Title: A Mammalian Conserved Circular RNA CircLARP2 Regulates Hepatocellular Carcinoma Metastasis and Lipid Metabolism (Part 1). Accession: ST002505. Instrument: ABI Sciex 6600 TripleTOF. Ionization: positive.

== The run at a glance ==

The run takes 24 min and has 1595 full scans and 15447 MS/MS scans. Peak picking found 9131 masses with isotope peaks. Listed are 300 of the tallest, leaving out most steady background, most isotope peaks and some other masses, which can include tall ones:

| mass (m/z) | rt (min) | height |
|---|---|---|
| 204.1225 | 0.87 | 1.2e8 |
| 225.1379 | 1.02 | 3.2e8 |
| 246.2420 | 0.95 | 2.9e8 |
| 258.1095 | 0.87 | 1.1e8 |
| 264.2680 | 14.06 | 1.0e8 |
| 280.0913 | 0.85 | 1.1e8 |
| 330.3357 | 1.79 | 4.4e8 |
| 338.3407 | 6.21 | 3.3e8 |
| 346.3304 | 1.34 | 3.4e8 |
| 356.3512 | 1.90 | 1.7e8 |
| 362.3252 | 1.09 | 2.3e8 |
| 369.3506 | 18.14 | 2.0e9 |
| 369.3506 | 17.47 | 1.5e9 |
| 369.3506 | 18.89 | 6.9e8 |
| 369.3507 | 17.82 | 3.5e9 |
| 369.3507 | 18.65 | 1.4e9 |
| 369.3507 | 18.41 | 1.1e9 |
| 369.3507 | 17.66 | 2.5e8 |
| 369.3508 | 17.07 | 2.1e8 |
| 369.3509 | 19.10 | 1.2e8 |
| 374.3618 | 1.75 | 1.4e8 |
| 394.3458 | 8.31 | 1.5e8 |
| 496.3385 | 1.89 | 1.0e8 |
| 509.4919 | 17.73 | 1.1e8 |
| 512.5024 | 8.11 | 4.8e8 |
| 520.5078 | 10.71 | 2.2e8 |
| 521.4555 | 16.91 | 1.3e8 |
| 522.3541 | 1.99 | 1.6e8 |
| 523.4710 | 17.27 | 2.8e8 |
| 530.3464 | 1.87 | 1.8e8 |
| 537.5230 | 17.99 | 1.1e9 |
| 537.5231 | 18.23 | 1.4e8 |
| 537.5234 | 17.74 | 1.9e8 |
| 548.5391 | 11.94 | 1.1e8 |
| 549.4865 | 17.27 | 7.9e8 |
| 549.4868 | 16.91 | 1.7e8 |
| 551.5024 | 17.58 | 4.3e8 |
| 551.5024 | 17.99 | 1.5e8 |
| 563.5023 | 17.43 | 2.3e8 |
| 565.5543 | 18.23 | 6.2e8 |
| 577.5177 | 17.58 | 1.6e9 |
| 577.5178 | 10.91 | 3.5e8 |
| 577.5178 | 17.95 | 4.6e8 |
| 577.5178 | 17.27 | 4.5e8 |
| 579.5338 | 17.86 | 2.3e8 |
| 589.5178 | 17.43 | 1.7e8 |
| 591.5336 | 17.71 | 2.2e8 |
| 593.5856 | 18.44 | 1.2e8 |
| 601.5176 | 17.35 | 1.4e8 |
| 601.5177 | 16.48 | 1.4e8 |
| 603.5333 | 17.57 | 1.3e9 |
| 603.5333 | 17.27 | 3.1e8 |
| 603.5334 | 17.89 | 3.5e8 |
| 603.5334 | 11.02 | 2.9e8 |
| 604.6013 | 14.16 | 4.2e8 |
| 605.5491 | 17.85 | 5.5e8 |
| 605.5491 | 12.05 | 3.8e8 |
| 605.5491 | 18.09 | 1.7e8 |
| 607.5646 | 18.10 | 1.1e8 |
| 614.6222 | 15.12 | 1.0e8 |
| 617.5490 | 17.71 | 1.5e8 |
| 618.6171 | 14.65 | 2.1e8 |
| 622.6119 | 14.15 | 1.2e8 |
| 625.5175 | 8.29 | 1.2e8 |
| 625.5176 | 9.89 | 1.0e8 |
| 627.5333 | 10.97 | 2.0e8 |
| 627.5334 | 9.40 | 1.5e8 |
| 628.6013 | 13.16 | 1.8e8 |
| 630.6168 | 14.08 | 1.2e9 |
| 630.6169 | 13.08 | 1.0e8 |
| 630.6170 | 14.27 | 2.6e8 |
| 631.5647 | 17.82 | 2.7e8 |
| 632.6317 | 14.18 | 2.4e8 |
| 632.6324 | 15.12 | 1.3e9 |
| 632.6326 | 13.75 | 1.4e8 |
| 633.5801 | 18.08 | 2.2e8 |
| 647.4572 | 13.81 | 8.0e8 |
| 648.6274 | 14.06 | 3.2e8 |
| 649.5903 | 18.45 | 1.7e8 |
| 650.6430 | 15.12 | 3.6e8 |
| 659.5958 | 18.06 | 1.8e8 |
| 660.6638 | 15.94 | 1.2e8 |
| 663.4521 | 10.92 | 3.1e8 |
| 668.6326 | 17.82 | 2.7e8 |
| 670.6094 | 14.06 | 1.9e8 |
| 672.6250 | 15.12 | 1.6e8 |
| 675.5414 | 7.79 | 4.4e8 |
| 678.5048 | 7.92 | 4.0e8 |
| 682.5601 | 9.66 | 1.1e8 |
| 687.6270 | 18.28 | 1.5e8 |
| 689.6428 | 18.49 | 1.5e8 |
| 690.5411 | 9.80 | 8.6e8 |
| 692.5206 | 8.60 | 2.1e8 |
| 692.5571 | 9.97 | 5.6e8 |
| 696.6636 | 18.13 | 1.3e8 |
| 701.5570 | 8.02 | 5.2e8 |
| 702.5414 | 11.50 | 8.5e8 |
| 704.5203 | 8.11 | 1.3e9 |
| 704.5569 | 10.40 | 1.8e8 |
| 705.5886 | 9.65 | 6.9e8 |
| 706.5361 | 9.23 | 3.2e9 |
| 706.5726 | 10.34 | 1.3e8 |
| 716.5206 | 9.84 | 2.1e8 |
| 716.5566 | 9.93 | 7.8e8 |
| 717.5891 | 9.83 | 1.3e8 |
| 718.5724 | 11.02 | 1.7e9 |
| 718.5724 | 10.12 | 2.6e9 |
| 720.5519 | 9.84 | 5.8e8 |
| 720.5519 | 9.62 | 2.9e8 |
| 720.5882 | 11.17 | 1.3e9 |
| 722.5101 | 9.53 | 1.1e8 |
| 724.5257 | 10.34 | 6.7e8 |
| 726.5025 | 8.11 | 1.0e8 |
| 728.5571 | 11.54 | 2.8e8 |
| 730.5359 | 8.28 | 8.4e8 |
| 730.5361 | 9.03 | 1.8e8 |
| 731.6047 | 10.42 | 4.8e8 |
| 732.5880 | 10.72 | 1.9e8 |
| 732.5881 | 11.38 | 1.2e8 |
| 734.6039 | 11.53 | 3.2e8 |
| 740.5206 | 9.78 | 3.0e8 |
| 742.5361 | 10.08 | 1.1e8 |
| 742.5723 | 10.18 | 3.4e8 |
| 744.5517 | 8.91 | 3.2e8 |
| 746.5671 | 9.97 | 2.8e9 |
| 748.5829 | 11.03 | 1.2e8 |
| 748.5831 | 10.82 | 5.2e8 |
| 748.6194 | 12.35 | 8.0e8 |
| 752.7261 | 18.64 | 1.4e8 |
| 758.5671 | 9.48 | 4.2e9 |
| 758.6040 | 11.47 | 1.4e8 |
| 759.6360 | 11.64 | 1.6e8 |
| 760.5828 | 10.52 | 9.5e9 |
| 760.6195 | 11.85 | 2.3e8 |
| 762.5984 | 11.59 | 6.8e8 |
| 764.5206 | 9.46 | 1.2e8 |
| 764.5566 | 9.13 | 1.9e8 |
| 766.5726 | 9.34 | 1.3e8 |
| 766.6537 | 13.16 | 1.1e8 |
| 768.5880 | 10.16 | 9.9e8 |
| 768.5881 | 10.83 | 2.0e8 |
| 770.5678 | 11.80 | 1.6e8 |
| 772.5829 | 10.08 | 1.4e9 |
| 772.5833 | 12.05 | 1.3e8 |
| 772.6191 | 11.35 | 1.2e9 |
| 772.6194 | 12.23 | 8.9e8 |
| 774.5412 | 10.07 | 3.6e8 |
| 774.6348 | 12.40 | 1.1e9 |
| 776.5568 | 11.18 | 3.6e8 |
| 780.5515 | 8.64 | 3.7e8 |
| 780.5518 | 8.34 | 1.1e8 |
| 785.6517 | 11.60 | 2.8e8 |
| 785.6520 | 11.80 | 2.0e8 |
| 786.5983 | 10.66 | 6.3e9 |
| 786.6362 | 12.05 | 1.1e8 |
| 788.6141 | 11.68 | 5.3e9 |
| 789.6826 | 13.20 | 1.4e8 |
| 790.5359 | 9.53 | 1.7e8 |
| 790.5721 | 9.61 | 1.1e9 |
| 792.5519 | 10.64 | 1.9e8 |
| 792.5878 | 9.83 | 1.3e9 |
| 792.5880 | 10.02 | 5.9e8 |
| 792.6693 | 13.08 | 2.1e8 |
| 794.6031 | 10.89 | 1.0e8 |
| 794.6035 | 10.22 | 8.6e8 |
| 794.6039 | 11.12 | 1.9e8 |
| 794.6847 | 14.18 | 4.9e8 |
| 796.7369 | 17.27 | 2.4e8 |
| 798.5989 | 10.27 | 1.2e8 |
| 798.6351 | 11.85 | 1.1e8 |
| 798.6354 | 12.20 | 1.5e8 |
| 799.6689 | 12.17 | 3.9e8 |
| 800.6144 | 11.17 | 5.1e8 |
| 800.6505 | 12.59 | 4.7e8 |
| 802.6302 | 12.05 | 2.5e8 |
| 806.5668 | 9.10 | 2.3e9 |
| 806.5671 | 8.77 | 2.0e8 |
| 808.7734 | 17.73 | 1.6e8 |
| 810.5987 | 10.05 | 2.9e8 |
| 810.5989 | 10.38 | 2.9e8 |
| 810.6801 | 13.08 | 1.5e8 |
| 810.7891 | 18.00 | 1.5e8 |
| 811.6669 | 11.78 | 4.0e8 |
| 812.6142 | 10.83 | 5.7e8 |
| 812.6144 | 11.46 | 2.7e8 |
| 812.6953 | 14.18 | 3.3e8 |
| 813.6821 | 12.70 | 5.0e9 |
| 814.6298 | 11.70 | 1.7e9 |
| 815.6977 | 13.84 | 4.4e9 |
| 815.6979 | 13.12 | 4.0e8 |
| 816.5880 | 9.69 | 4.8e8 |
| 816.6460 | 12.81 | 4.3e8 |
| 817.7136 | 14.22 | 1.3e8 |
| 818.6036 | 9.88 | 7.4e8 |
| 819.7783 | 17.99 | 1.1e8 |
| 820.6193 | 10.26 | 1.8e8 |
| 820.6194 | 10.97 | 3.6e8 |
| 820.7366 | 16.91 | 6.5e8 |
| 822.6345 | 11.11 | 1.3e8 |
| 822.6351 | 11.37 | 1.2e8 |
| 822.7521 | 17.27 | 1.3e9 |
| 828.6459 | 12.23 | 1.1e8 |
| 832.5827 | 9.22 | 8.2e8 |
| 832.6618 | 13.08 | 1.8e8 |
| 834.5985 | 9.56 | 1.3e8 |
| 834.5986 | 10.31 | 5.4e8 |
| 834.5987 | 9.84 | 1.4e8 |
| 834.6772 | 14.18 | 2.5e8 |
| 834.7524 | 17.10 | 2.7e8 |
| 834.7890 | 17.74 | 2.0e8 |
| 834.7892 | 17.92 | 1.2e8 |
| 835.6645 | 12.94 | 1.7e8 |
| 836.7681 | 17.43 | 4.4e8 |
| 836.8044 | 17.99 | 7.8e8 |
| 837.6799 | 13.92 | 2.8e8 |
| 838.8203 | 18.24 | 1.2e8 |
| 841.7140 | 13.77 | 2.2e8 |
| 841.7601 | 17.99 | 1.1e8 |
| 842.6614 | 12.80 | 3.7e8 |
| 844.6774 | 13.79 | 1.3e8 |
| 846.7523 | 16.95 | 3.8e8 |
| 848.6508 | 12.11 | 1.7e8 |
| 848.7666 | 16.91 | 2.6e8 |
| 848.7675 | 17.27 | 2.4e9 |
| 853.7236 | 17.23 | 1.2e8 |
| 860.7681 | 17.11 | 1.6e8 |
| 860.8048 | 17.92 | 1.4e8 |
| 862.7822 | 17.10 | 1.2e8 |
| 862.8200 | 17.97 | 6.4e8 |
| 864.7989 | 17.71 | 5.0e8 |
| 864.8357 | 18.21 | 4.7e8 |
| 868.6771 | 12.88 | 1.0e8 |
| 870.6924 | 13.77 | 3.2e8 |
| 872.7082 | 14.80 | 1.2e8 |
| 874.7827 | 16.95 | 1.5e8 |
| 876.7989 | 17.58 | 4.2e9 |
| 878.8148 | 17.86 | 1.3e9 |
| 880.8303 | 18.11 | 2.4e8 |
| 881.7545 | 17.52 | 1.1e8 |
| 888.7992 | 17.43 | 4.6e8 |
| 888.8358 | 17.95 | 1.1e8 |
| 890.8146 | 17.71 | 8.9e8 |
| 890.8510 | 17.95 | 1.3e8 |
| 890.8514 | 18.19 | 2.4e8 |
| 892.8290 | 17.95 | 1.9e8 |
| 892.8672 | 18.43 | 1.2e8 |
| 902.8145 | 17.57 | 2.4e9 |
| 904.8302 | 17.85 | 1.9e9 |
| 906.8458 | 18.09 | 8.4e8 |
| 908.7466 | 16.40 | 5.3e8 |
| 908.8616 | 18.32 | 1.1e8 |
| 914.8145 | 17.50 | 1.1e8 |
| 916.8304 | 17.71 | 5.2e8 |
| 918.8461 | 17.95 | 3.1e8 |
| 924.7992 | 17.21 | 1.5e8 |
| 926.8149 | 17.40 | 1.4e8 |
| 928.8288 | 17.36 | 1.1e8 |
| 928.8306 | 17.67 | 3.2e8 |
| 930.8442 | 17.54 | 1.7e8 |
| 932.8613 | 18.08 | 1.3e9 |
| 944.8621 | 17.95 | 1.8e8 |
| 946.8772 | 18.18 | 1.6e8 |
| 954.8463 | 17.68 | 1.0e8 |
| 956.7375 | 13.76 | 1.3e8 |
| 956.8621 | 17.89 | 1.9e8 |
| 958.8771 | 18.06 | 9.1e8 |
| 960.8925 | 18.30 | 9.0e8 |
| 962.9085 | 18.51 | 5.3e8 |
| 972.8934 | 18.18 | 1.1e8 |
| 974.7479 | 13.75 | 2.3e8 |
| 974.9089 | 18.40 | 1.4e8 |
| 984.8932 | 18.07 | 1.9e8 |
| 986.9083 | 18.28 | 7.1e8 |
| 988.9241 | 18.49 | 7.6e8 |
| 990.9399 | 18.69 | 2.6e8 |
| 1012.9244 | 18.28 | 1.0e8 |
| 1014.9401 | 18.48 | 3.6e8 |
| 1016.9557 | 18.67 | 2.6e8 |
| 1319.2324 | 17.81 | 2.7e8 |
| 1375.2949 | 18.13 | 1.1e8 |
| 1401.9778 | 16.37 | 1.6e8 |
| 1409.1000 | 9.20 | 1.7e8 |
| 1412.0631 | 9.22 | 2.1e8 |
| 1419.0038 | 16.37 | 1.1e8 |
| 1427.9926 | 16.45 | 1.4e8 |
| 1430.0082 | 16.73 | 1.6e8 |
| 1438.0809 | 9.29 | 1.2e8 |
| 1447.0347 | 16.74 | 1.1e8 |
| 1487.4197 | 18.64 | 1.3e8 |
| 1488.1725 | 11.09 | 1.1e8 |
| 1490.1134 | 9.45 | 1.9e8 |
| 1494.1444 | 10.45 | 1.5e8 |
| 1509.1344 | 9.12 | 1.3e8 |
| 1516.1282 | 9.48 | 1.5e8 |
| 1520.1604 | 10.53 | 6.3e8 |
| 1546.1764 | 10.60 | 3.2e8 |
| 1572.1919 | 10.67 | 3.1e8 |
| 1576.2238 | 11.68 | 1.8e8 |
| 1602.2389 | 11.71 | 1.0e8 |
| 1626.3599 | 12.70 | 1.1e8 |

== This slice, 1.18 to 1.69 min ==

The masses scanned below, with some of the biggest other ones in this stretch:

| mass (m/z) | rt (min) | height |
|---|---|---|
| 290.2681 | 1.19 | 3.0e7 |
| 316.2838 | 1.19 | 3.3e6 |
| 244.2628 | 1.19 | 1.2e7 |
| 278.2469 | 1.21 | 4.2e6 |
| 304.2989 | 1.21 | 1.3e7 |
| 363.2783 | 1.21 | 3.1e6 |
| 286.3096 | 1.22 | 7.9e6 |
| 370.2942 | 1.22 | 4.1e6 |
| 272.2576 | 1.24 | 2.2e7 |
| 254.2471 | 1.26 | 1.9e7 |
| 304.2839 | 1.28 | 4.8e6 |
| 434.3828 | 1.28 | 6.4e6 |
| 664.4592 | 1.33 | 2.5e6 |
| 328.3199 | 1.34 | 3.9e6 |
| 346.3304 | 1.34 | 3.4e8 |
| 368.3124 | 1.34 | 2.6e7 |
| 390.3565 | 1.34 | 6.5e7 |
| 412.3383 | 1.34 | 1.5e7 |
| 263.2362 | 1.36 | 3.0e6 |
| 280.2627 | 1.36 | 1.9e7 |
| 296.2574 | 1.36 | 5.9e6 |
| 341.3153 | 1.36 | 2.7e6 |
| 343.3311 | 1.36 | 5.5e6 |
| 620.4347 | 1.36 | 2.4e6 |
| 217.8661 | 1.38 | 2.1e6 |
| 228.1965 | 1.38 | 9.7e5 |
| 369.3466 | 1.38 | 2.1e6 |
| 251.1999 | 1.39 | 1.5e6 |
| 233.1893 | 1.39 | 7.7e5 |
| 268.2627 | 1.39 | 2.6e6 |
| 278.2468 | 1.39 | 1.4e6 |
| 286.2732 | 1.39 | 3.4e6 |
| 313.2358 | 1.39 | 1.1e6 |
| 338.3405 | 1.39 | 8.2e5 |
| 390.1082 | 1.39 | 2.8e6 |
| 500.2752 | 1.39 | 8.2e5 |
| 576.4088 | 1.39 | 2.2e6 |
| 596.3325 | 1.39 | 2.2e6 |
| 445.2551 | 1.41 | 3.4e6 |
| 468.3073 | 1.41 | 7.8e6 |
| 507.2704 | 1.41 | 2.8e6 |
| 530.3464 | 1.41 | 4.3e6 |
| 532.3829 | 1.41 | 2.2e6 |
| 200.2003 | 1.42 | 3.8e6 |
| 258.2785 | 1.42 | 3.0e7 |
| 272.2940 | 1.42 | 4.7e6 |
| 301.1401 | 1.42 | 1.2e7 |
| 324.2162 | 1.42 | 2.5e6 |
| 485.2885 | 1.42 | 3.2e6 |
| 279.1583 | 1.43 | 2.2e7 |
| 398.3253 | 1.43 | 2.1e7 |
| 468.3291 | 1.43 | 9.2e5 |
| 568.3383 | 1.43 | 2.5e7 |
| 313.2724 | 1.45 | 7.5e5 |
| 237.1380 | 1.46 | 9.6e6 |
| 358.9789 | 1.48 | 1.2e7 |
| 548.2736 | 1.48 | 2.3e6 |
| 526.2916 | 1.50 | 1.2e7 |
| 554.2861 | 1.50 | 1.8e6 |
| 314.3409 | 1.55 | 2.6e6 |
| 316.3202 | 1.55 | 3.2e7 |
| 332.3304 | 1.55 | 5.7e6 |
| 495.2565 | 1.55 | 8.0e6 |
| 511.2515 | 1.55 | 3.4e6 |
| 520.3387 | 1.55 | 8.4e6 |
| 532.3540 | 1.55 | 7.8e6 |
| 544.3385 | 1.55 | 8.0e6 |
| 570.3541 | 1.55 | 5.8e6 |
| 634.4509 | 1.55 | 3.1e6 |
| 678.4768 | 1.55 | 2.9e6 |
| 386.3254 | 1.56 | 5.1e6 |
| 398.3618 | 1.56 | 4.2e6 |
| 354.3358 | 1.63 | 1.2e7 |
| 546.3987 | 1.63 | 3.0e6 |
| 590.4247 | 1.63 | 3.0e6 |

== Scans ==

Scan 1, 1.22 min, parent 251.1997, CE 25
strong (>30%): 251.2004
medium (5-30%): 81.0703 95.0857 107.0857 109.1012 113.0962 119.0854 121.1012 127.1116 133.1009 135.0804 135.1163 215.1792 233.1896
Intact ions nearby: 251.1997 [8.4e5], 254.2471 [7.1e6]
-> The ion is C16H27O2+.
Peaks:
251.2004: C16H27O2+ (precursor)
233.1896: C16H25O+ loss of H2O
215.1792: C16H23+ loss of 2 H2O
135.1163: C10H15+
135.0804: C9H11O+
133.1009: C10H13+
127.1116: C8H15O+
121.1012: C9H13+
119.0854: C9H11+
113.0962: C7H13O+
109.1012: C8H13+
107.0857: C8H11+
95.0857: C7H11+
81.0703: C6H9+

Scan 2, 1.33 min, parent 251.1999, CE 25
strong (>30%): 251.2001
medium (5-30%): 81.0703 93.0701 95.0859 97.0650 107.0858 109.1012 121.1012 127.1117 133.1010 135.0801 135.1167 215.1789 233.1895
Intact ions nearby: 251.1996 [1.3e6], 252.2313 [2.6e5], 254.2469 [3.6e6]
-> The ion is C16H27O2+.
Peaks:
251.2001: C16H27O2+ (precursor)
233.1895: C16H25O+ loss of H2O
215.1789: C16H23+ loss of 2 H2O
135.1167: C10H15+
135.0801: C9H11O+
133.1010: C10H13+
127.1117: C8H15O+
121.1012: C9H13+
109.1012: C8H13+
107.0858: C8H11+
97.0650: C6H9O+
95.0859: C7H11+
93.0701: C7H9+
81.0703: C6H9+

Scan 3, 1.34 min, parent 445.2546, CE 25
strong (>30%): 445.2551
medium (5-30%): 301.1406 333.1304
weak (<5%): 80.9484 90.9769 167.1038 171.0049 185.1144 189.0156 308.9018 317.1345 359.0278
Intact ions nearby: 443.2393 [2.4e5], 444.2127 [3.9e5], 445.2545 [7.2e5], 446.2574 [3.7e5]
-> C24H38NaO6+; most likely C24H38O6 as [M+Na]+. No structure assigned.
Peaks:
445.2551: C24H38NaO6+ (precursor)
333.1304: C16H22NaO6+
301.1406: C16H22NaO4+
189.0156: C8H6NaO4+
185.1144: C8H18NaO3+
167.1038: C8H16NaO2+

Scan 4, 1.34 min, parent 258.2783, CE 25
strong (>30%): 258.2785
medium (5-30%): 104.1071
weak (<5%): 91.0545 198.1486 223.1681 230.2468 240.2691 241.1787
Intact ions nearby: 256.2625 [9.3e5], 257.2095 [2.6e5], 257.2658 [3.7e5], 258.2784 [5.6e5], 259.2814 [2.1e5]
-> The ion is C16H36NO+.
Peaks:
258.2785: C16H36NO+ (precursor)
240.2691: C16H34N+ loss of H2O
104.1071: C5H14NO+

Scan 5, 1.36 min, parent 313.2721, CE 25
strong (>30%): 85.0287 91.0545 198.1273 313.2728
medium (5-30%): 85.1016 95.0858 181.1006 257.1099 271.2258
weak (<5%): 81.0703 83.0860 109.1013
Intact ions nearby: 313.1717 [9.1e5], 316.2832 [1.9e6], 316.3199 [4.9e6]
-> Tentative composition C19H37O3+. A better scan would help confirm this.
Peaks:
313.2728: C19H37O3+ (precursor)
109.1013: C8H13+
95.0858: C7H11+
91.0545: C7H7+
85.1016: C6H13+
85.0287: C4H5O2+
83.0860: C6H11+
81.0703: C6H9+

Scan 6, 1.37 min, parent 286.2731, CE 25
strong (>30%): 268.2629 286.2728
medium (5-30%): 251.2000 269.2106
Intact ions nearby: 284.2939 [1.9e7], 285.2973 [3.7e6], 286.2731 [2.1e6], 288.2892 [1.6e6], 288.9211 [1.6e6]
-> C17H36NO2+; most likely C17H35NO2 as [M+H]+. No structure assigned.
Peaks:
286.2728: C17H36NO2+ (precursor)
268.2629: C17H34NO+ loss of H2O

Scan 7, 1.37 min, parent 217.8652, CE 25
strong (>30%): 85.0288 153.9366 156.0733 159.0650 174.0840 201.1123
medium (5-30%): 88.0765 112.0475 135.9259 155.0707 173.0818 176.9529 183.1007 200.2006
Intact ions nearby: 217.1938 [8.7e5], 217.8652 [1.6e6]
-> Unknown.

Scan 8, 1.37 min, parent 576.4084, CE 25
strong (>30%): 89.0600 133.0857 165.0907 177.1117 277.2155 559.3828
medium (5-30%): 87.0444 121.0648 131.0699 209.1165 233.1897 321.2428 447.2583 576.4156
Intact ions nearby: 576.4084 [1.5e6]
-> [M+NH4]+ of C30H54O9; best candidate, uncertain: Anapoe-X-114, CC(C)(C)CC(C)(C)c1ccc(OCCOCCOCCOCCOCCOCCOCCOCCO)cc1.
Candidates for C30H54O9 [M+NH4]+, with the chance of each:
Anapoe-X-114, CC(C)(C)CC(C)(C)c1ccc(OCCOCCOCCOCCOCCOCCOCCOCCO)cc1: 53%
CCCCCCCCc1ccc(OCCOCCOCCOCCOCCOCCOCCOCCO)cc1: 11%
other: 36%
Peaks:
576.4156: C30H58NO9+ (precursor)
559.3828: C30H55O9+ loss of NH3
447.2583: C22H39O9+
277.2155: C18H29O2+
233.1897: C16H25O+
209.1165: C12H17O3+
177.1117: C8H17O4+
165.0907: C10H13O2+
133.0857: C6H13O3+
131.0699: C6H11O3+
121.0648: C8H9O+
89.0600: C4H9O2+
87.0444: C4H7O2+

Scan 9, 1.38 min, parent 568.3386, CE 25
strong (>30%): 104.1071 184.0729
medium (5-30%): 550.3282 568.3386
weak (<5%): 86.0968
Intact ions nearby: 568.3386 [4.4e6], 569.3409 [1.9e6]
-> [M+H]+ of LPC 22:6, C30H50NO7P (rule-based lipid annotation). Double-bond position and branching are not determined.
Peaks:
568.3386: C30H51NO7P+ (precursor)
550.3282: C30H49NO6P+ loss of H2O
184.0729: C5H15NO4P+
104.1071: C5H14NO+
86.0968: C5H12N+

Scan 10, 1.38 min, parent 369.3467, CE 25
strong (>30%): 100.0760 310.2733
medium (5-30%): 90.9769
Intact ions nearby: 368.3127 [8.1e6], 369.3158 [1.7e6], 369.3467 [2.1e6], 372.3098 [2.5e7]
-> Tentative composition C22H45N2O2+. Another ion of the same compound would help confirm this.
Peaks:
310.2733: C19H36NO2+ loss of C3H9N
100.0760: C5H10NO+

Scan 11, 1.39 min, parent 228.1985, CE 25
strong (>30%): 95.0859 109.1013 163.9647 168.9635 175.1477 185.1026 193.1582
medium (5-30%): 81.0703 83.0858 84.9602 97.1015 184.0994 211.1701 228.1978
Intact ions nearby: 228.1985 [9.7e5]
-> Unassigned.

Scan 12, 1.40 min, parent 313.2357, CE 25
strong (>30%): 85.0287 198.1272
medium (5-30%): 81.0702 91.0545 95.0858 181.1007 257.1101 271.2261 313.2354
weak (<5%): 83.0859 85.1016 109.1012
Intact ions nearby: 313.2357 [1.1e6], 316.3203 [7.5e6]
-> Low-mass fragments fit 95.0858 C7H11+, 91.0545 C7H7+, 85.0287 C4H5O2+, 81.0702 C6H9+. Often a marker: 91.0545 (benzyl or tropylium); isomers are possible.

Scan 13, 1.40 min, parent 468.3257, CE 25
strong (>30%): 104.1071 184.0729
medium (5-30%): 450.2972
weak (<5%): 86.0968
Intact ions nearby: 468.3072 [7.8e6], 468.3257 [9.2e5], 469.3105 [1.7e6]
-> Tentative composition C23H51NO4PS+. The spectrum may be mixed.
Candidates, with the chance of each:
CCCCCCCCCCCCCCCCSCCOP(=O)([O-])OCC[N+](C)(C)C as [M+H]+: 18%
CCCCCCCCCCCCCCCSCCCOP(=O)(O)OCC[N+](C)(C)C as [M+H]+: 6%
other: 76%
Peaks:
184.0729: C5H15NO4P+
104.1071: C5H14NO+
86.0968: C5H12N+

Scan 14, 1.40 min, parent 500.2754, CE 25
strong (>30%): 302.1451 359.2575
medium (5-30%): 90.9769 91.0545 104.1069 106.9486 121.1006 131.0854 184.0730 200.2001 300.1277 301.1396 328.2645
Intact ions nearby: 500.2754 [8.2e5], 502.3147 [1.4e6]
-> Tentative composition C25H43NO7P+. Class: Glycerophospholipids.
Peaks:
359.2575: C23H35O3+
328.2645: C22H34NO+
200.2001: C12H26NO+
184.0730: C5H15NO4P+
131.0854: C10H11+
121.1006: C9H13+
104.1069: C5H14NO+
91.0545: C7H7+

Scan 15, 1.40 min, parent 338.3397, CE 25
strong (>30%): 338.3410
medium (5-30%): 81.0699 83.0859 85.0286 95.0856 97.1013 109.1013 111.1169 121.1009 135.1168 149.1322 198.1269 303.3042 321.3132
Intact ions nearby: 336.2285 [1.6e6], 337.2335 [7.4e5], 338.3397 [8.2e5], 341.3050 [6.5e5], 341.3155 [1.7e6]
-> Tentative composition C22H44NO+. A better scan would help confirm this.
Peaks:
338.3410: C22H44NO+ (precursor)
303.3042: C22H39+ loss of H2O + NH3
149.1322: C11H17+
135.1168: C10H15+
121.1009: C9H13+
111.1169: C8H15+
109.1013: C8H13+
97.1013: C7H13+
95.0856: C7H11+
83.0859: C6H11+
81.0699: C6H9+

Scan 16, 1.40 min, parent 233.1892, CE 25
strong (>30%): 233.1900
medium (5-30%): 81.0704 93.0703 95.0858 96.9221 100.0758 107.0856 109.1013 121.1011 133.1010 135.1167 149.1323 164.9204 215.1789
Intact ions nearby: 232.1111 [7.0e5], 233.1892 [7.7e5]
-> Comes out with scan 8, which has this ion among its fragments, so it may be a piece formed before the scan. From this scan alone: The ion is C16H25O+.
Peaks:
233.1900: C16H25O+ (precursor)
215.1789: C16H23+ loss of H2O
149.1323: C11H17+ loss of C5H8O
135.1167: C10H15+ loss of C6H10O
133.1010: C10H13+
121.1011: C9H13+
109.1013: C8H13+
107.0856: C8H11+
95.0858: C7H11+
93.0703: C7H9+
81.0704: C6H9+

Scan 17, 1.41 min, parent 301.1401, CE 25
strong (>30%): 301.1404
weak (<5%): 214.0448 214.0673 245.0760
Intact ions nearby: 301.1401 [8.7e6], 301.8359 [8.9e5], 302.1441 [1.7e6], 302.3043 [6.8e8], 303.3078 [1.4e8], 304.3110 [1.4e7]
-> Tentative composition C16H22NaO4+. A better scan would help confirm this.

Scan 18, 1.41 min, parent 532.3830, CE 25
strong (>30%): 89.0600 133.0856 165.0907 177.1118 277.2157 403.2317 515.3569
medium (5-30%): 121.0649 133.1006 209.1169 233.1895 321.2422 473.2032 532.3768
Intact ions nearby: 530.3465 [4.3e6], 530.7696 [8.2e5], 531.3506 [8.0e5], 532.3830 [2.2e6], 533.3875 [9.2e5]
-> The ion is C28H54NO8+.
Peaks:
515.3569: C28H51O8+ loss of NH3
403.2317: C20H35O8+
277.2157: C18H29O2+
233.1895: C16H25O+
209.1169: C12H17O3+
165.0907: C10H13O2+
133.1006: C10H13+
121.0649: C8H9O+

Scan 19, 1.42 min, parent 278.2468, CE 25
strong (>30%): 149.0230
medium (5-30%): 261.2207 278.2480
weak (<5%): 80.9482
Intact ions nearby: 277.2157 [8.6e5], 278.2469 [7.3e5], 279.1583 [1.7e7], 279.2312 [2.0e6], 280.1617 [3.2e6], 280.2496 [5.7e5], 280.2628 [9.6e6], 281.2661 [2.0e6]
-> The ion is C18H32NO+. A better scan would help confirm this. Some main peaks are unassigned, so the spectrum may be mixed.

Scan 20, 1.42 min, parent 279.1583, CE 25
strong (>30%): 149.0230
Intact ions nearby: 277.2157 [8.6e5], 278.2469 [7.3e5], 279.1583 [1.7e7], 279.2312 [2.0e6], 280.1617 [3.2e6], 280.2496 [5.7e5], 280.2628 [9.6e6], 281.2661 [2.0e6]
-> [M+H]+ of C16H22O4; a weak lead is Dibutyl phthalate, CCCCOC(=O)c1ccccc1C(=O)OCCCC or something close to it.
Candidates for C16H22O4 [M+H]+, with the chance of each:
Dibutyl phthalate, CCCCOC(=O)c1ccccc1C(=O)OCCCC: 48%
Diisobutyl phthalate, CC(C)COC(=O)c1ccccc1C(=O)OCC(C)C: 6%
Octyl hydrogen phthalate, CCCCCCCCOC(=O)c1ccccc1C(=O)O: 4%
Butyl isobutyl phthalate, CCCCOC(=O)c1ccccc1C(=O)OCC(C)C: 4%
other: 38%
Peaks:
149.0230: C8H5O3+

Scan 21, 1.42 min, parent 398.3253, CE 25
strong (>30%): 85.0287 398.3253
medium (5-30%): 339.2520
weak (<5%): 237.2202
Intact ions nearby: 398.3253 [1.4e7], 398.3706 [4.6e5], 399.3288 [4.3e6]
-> [M+H]+ of CAR 16:1, C23H43NO4 (rule-based lipid annotation).
Peaks:
398.3253: C23H44NO4+ (precursor)
85.0287: C4H5O2+

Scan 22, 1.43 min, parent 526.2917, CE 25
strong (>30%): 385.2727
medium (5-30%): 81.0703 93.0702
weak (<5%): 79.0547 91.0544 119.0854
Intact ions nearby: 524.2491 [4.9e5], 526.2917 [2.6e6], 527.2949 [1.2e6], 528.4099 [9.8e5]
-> Fragments are those of a lysophosphatidylethanolamine. Mass fits LPE 22:6, C27H44NO7P, as [M+H]+.
Peaks:
119.0854: C9H11+
93.0702: C7H9+
91.0544: C7H7+
81.0703: C6H9+
79.0547: C6H7+

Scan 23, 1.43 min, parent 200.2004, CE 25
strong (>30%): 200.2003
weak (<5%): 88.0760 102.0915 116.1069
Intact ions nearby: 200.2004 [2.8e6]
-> [M+H]+ of C12H25NO; a weak lead is Dodecanamide, CCCCCCCCCCCC(N)=O or something close to it.
Peaks:
200.2003: C12H26NO+ (precursor)
116.1069: C6H14NO+ loss of C6H12
102.0915: C5H12NO+ loss of C7H14
88.0760: C4H10NO+

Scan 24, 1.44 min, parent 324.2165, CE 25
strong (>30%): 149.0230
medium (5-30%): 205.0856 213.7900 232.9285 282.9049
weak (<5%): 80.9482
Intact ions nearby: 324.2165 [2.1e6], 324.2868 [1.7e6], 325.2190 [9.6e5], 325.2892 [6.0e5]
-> Not annotated.

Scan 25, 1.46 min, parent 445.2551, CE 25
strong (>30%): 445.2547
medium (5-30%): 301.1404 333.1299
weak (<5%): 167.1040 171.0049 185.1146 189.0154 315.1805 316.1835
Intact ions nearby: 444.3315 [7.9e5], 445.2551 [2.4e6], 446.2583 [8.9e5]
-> C24H38NaO6+; most likely C24H38O6 as [M+Na]+. No structure assigned.
Peaks:
445.2547: C24H38NaO6+ (precursor)
315.1805: C16H27O6+
301.1404: C16H22NaO4+
189.0154: C8H6NaO4+
185.1146: C8H18NaO3+
167.1040: C8H16NaO2+

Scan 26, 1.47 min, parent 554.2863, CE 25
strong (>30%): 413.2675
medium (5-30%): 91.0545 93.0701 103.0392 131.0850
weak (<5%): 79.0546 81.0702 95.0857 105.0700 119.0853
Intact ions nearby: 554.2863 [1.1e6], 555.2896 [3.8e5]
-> Level 4: C28H36FN7O4 | [M+H]+.
Peaks:
131.0850: C10H11+
119.0853: C9H11+
105.0700: C8H9+
103.0392: C4H7O3+
95.0857: C7H11+
81.0702: C6H9+

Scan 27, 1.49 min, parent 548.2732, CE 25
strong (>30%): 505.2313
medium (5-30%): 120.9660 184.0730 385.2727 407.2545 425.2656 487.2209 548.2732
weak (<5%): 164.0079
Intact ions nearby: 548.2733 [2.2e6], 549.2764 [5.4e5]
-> Comes out with scan 22, and together they fit one molecule, C27H44NO7P, as [M+H]+ there and [M+Na]+ here. That would make the ion C27H44NNaO7P+.
Peaks:
548.2732: C27H44NNaO7P+ (precursor)
505.2313: C25H39NaO7P+ loss of C2H5N
487.2209: C25H37NaO6P+ loss of C2H7NO
164.0079: C2H8NNaO4P+

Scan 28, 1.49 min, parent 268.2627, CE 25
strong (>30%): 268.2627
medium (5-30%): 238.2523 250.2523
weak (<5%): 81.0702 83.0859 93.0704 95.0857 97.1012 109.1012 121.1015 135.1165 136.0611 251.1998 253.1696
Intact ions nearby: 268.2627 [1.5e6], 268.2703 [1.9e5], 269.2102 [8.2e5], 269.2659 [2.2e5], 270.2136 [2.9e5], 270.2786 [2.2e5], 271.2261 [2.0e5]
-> Comes out with scan 6, which has this ion among its fragments, so it may be a piece formed before the scan. From this scan alone: The ion is C17H34NO+.
Peaks:
268.2627: C17H34NO+ (precursor)
250.2523: C17H32N+ loss of H2O
238.2523: C16H32N+ loss of CH2O
135.1165: C10H15+
121.1015: C9H13+
109.1012: C8H13+
97.1012: C7H13+
95.0857: C7H11+
93.0704: C7H9+
83.0859: C6H11+
81.0702: C6H9+

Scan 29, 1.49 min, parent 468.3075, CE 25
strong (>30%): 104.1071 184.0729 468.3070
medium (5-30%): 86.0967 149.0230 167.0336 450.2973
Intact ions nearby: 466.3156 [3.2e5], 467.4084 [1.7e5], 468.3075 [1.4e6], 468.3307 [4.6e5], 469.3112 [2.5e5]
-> LPC 14:0, C22H46NO7P, [M+H]+; lysophosphatidylcholine by its class-specific fragments.
Peaks:
468.3070: C22H47NO7P+ (precursor)
450.2973: C22H45NO6P+ loss of H2O
184.0729: C5H15NO4P+
167.0336: C8H7O4+
149.0230: C8H5O3+
104.1071: C5H14NO+
86.0967: C5H12N+

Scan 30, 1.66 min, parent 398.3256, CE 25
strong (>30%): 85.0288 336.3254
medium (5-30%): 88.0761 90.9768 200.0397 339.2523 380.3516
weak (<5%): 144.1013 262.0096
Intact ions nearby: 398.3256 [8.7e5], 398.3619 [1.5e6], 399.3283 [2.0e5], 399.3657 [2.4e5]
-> The ion is C23H44NO4+. Class: Fatty Acyls.
Peaks:
339.2523: C20H35O4+ loss of C3H9N
336.3254: C22H42NO+ loss of CH2O3
144.1013: C7H14NO2+
88.0761: C4H10NO+
85.0288: C4H5O2+

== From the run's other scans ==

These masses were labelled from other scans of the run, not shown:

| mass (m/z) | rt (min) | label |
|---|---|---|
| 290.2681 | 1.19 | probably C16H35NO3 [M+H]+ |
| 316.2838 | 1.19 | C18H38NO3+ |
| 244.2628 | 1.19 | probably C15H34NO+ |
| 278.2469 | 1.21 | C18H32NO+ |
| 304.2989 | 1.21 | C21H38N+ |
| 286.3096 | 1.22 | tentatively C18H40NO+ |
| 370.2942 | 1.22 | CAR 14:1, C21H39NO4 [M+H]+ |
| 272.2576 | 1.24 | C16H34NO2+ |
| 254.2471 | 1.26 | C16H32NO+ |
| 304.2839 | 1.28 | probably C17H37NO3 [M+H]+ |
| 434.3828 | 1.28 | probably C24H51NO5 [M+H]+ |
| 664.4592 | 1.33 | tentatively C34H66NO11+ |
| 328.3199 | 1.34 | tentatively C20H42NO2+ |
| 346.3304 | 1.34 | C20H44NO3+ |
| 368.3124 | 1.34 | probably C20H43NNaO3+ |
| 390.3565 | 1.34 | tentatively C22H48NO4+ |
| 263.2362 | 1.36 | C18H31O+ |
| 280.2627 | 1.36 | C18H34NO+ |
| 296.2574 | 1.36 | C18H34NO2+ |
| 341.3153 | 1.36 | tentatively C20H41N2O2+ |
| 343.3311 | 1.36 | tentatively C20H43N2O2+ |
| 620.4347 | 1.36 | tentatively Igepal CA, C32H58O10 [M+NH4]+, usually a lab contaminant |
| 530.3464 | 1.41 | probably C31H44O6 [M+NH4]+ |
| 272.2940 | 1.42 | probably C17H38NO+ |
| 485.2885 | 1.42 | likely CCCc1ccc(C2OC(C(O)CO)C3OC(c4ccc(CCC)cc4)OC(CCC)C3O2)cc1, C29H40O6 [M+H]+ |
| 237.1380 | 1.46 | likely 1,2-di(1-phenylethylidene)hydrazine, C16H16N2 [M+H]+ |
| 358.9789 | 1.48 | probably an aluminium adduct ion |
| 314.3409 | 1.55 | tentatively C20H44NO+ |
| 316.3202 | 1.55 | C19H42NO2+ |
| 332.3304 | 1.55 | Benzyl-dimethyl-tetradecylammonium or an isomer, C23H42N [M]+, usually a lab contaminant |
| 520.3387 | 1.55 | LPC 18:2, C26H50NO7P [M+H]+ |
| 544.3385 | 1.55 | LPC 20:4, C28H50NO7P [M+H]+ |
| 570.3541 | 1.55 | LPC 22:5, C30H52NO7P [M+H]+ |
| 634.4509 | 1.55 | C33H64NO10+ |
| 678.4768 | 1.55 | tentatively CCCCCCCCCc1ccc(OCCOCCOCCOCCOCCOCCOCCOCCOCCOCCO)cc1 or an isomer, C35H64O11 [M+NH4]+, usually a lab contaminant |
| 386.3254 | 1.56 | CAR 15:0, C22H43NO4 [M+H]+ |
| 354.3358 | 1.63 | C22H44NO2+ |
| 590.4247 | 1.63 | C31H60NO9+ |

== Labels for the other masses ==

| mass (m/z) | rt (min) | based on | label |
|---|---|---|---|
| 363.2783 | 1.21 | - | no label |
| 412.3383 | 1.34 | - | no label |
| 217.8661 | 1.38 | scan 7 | no label |
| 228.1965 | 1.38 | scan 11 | no label |
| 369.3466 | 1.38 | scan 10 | tentatively C22H45N2O2+ |
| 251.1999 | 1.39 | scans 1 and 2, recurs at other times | C16H27O2+ (perhaps background, or a peak's tail) |
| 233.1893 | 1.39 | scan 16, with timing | C16H25O+, probably an in-source fragment of the molecule that gives 576.4088 (tentatively Anapoe-X-114), usually a lab contaminant |
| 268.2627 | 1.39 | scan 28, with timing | C17H34NO+, probably an in-source fragment of the molecule that gives 286.2732 (C17H35NO2) |
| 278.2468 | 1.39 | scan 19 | probably C18H32NO+ (the spectrum may be mixed) |
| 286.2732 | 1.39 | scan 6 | probably C17H35NO2 [M+H]+ |
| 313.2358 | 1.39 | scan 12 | no label |
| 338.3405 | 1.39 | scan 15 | tentatively C22H44NO+ |
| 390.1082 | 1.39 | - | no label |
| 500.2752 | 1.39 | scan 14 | tentatively C25H43NO7P+ |
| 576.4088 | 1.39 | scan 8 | tentatively Anapoe-X-114, C30H54O9 [M+NH4]+, usually a lab contaminant |
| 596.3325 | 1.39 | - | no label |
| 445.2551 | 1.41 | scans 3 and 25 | probably C24H38O6 [M+Na]+ |
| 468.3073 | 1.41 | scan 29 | LPC 14:0, C22H46NO7P [M+H]+ |
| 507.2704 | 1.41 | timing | probably [M+Na]+ of the molecule that gives 485.2885 (C29H40O6) |
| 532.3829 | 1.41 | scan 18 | C28H54NO8+ |
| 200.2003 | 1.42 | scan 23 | tentatively Dodecanamide or an isomer, C12H25NO [M+H]+, usually a lab contaminant |
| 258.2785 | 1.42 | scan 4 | C16H36NO+ |
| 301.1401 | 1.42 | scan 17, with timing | probably [M+Na]+ of the molecule that gives 279.1583 (tentatively Dibutyl phthalate or an isomer), usually a lab contaminant |
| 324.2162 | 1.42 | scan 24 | no label |
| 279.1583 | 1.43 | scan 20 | tentatively Dibutyl phthalate or an isomer, C16H22O4 [M+H]+, usually a lab contaminant |
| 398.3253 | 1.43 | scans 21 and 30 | CAR 16:1, C23H43NO4 [M+H]+ |
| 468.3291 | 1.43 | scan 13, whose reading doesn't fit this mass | no label |
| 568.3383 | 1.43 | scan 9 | LPC 22:6, C30H50NO7P [M+H]+ |
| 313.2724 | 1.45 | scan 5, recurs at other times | tentatively C19H37O3+ (perhaps background, or a peak's tail) |
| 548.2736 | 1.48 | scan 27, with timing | probably [M+Na]+ of the molecule that gives 526.2916 (LPE 22:6) |
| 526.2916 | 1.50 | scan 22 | LPE 22:6, C27H44NO7P [M+H]+ |
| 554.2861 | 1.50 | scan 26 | probably C28H36FN7O4 [M+H]+ |
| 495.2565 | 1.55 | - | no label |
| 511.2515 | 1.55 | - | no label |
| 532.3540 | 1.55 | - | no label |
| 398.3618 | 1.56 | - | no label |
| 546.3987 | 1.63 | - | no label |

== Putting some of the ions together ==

- At 1.39 min, 2 masses probably come from one molecule, tentatively Anapoe-X-114 (C30H54O9), usually a lab contaminant: 576.4088 [M+NH4]+ and 233.1893 fragment.
- At 1.39 min, 2 masses probably come from one molecule, C17H35NO2: 286.2732 [M+H]+ and 268.2627 fragment.
- At 1.42 min, 2 masses probably come from one molecule, likely CCCc1ccc(C2OC(C(O)CO)C3OC(c4ccc(CCC)cc4)OC(CCC)C3O2)cc1 (C29H40O6): 485.2885 [M+H]+ and 507.2704 [M+Na]+.
- At 1.43 min, 2 masses probably come from one molecule, tentatively Dibutyl phthalate or an isomer (C16H22O4), usually a lab contaminant: 279.1583 [M+H]+ and 301.1401 [M+Na]+.
- At 1.50 min, 2 masses probably come from one molecule, LPE 22:6 (C27H44NO7P): 526.2916 [M+H]+ and 548.2736 [M+Na]+.